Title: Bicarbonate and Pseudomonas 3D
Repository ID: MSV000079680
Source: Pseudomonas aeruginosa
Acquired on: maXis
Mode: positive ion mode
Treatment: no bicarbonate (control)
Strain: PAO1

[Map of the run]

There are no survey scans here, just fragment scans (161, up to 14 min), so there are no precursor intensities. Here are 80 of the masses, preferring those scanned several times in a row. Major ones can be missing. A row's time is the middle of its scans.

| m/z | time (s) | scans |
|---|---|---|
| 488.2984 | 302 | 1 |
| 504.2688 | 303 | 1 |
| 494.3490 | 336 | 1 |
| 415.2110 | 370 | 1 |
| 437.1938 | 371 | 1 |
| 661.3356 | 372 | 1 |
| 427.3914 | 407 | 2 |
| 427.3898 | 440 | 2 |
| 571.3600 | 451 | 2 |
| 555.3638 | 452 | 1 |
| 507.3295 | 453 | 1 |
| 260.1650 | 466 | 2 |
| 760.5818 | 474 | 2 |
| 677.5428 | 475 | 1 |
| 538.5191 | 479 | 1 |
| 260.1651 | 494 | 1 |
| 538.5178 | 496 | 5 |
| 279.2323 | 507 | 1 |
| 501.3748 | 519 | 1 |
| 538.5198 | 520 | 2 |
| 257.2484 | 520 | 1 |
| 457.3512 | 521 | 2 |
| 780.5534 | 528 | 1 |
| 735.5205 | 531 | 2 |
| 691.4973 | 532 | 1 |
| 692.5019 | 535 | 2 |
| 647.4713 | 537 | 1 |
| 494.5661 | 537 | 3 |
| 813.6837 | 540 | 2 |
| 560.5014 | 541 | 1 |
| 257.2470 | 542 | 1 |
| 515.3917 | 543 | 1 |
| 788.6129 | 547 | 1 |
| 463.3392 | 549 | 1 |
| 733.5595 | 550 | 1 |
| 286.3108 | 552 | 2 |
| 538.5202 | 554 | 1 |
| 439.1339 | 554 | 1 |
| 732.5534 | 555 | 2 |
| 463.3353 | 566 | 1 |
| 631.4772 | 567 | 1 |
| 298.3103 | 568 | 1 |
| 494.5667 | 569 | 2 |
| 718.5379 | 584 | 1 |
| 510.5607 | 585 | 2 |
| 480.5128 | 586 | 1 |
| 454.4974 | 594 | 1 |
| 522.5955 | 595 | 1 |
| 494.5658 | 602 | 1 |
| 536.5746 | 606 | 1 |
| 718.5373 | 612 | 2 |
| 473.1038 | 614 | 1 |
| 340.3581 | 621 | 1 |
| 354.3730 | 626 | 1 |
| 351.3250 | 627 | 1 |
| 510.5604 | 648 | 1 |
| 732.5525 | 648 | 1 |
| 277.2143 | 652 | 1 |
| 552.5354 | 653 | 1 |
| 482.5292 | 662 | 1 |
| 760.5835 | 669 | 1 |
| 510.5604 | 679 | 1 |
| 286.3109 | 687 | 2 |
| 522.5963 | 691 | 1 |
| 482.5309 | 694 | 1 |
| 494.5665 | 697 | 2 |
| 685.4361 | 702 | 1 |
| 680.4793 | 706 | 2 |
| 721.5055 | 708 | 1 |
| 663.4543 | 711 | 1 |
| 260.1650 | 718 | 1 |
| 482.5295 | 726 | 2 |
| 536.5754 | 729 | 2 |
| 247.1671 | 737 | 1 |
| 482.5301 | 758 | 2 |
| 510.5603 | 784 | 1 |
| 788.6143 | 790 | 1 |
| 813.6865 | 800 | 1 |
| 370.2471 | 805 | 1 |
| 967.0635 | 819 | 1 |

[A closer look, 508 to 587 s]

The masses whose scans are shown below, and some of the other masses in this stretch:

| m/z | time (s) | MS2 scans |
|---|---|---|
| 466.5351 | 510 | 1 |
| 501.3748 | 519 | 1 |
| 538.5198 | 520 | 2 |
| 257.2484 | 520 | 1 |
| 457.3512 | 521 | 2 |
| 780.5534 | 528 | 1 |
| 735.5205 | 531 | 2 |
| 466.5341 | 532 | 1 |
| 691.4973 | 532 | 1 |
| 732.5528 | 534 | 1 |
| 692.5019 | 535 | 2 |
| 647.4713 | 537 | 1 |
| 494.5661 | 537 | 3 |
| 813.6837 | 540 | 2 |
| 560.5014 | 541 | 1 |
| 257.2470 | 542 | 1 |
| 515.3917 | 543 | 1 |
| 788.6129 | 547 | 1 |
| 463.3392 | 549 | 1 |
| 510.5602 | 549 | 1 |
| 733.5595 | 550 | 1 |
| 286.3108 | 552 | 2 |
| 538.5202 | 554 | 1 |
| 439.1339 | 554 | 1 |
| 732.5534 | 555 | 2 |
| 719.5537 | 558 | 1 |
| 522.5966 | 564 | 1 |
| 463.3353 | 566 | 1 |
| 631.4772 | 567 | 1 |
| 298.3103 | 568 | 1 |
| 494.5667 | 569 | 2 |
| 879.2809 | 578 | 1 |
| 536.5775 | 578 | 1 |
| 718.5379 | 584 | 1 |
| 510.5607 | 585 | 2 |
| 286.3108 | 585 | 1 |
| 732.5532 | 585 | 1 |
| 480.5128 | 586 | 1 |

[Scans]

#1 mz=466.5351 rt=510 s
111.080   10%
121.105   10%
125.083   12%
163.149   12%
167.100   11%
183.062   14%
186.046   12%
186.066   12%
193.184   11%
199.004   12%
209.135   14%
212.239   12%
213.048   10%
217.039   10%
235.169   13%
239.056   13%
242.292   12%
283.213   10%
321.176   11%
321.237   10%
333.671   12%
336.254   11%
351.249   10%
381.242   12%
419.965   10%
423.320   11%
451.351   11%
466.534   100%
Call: Tentative composition C32H68N+. Some main peaks are unassigned, so the spectrum may be mixed.

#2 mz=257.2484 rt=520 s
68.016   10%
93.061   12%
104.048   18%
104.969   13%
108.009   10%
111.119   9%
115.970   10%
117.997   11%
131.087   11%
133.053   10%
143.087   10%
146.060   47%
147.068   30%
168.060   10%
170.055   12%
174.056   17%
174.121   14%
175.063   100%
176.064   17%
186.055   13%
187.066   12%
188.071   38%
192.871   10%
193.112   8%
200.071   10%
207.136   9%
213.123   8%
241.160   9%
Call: Formula: undetermined. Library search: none.

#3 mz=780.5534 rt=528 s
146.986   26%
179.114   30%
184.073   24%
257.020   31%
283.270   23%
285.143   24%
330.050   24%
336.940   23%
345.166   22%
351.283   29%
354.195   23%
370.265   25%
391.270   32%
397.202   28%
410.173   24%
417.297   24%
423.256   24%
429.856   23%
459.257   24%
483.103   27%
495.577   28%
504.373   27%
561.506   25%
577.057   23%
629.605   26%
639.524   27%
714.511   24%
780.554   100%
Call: Tentative composition C44H79NO8P+. Estimated probability 0.74. Class: Glycerophospholipids.
Fragment ions:
- m/z 184.073 C5H15NO4P+
- m/z 257.020 C10H10O6P+
- m/z 345.166 C13H30O8P+
- m/z 397.202 C24H29O5+
- m/z 417.297 C26H41O4+
- m/z 423.256 C30H33NO+•
- m/z 504.373 C31H53O3P+•
- m/z 629.605 C42H79NO2+•
- m/z 714.511 C39H73NO8P+ (loss of C5H6)
- m/z 780.554 C44H79NO8P+ precursor

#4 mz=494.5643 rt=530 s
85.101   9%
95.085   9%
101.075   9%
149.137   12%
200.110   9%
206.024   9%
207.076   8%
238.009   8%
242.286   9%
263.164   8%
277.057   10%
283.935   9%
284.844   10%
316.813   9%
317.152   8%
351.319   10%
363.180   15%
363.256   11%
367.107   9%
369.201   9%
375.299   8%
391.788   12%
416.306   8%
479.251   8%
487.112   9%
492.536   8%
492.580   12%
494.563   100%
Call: Tentative composition C34H72N+. A better scan would help confirm this.

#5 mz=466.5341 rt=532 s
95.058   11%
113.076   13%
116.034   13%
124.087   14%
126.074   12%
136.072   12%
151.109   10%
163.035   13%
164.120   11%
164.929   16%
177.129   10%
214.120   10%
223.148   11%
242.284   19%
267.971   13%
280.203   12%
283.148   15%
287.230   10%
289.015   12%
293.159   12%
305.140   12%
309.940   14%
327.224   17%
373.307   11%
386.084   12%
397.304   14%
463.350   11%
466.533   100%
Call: Tentative composition C32H68N+. Some main peaks are unassigned, so the spectrum may be mixed.

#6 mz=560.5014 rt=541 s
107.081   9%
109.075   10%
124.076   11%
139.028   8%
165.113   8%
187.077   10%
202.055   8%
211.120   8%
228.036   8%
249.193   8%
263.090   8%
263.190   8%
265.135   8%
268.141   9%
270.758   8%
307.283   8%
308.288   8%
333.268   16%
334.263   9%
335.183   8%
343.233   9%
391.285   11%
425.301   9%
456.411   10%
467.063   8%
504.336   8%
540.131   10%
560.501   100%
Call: Composition C34H67NNaO3+; not identified further. This ion alone may not settle the call.

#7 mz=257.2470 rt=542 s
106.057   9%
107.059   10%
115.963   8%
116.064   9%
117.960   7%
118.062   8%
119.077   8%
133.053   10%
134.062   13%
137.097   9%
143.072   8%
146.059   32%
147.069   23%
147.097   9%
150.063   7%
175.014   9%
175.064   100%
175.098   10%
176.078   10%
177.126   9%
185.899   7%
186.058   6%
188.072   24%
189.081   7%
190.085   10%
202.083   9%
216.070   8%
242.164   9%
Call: Tentative composition C16H33O2+. Some main peaks are unassigned, so the spectrum may be mixed.

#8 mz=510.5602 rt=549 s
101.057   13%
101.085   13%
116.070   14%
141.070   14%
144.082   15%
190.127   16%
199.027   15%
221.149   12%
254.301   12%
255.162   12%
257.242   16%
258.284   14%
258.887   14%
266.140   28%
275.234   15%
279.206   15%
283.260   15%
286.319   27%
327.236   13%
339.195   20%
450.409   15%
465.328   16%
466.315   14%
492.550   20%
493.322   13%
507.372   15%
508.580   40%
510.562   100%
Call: Tentative composition C34H72NO+. A better scan would help confirm this. Some main peaks are unassigned, so the spectrum may be mixed.

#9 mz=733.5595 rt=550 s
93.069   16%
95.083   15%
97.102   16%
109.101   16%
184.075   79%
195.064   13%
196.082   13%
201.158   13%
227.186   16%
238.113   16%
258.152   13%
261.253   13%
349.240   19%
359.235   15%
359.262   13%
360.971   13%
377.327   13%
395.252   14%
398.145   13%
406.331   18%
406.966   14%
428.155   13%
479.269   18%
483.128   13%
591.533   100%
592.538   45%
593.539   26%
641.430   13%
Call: Tentative composition C40H79NO8P+. Estimated probability 0.85. Class: Glycerophospholipids. What was isolated is the M+1 isotope of that ion.

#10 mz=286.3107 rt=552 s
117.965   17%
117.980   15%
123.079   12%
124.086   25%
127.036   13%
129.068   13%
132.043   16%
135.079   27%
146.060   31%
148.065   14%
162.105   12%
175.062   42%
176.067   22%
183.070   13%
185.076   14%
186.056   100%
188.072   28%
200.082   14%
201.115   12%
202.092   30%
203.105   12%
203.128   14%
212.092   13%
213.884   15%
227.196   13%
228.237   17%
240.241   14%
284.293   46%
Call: Tentative composition C18H40NO+. Some main peaks are unassigned, so the spectrum may be mixed.

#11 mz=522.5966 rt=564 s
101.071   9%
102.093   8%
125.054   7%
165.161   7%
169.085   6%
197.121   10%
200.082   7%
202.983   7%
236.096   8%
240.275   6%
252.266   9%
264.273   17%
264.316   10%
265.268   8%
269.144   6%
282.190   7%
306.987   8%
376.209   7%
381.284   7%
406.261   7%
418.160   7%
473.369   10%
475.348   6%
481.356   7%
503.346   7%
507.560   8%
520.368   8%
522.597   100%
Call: Tentative composition C36H76N+.

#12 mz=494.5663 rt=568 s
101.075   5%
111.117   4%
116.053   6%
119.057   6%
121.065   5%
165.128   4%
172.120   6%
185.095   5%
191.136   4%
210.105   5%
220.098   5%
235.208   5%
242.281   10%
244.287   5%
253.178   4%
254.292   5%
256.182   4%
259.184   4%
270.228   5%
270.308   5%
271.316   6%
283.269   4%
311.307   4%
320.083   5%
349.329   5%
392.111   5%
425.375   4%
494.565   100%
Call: Tentative composition C34H72N+.

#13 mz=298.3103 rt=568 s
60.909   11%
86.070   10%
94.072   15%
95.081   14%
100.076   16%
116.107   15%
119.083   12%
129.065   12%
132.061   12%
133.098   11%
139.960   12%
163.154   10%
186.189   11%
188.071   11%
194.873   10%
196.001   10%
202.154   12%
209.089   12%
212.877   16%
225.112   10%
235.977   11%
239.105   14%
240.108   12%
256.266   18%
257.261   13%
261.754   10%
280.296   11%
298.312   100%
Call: Composition C19H40NO+; not identified further. Some main peaks are unassigned, so the spectrum may be mixed.

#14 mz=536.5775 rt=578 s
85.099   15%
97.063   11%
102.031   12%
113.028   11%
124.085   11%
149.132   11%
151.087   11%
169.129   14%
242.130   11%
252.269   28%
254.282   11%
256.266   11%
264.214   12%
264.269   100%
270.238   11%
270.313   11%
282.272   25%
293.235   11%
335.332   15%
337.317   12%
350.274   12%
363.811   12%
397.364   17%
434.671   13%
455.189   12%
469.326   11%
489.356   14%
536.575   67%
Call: Tentative composition C36H74NO+. Some main peaks are unassigned, so the spectrum may be mixed.

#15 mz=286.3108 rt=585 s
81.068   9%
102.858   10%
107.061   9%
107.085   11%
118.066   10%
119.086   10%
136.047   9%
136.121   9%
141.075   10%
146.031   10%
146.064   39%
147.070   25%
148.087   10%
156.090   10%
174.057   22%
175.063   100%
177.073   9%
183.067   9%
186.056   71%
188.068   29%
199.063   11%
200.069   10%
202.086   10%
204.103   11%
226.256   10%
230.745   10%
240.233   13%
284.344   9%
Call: Formula: undetermined. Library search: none.

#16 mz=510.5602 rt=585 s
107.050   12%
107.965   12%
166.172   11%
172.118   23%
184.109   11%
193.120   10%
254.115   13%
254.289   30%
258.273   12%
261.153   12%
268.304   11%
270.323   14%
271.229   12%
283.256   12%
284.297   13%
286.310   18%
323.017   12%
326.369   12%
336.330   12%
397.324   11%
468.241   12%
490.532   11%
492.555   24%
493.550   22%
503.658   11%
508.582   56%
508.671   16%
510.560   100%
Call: Tentative composition C34H72NO+. A better scan would help confirm this. Some main peaks are unassigned, so the spectrum may be mixed.

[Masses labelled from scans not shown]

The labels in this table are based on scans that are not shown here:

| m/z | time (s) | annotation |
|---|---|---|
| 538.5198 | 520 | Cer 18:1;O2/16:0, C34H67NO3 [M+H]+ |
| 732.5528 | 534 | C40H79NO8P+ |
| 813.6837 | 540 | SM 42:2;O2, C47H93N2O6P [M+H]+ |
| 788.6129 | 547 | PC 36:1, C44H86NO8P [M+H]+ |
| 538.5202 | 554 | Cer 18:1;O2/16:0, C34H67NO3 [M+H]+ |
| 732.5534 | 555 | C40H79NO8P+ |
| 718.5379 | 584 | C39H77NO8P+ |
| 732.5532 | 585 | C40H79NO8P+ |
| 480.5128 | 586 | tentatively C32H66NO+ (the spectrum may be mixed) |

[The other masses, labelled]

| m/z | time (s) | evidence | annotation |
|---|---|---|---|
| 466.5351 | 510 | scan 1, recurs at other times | tentatively C32H68N+ (the spectrum may be mixed) (perhaps background, or a peak's tail) |
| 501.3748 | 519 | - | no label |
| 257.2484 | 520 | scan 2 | no label |
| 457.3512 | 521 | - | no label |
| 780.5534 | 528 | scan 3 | tentatively C44H79NO8P+ |
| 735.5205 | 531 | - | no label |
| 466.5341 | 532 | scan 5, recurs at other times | tentatively C32H68N+ (the spectrum may be mixed) (perhaps background, or a peak's tail) |
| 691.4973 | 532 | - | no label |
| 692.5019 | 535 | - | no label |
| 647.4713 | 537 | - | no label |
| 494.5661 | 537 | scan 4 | tentatively C34H72N+ |
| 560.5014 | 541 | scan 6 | probably C34H67NNaO3+ |
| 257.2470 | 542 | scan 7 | tentatively C16H33O2+ (the spectrum may be mixed) |
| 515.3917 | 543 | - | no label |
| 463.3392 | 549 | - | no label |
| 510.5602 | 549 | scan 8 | tentatively C34H72NO+ (the spectrum may be mixed) |
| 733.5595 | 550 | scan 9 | perhaps an isotope peak of C40H79NO8P+ |
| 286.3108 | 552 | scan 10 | tentatively C18H40NO+ (the spectrum may be mixed) |
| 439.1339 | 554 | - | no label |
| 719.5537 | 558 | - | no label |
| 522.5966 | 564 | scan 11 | tentatively C36H76N+ |
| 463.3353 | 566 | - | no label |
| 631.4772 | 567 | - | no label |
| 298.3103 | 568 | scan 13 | probably C19H40NO+ (the spectrum may be mixed) |
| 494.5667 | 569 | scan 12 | tentatively C34H72N+ |
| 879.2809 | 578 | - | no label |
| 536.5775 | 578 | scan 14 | tentatively C36H74NO+ (the spectrum may be mixed) |
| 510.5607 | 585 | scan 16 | tentatively C34H72NO+ (the spectrum may be mixed) |
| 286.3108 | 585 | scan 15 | no label |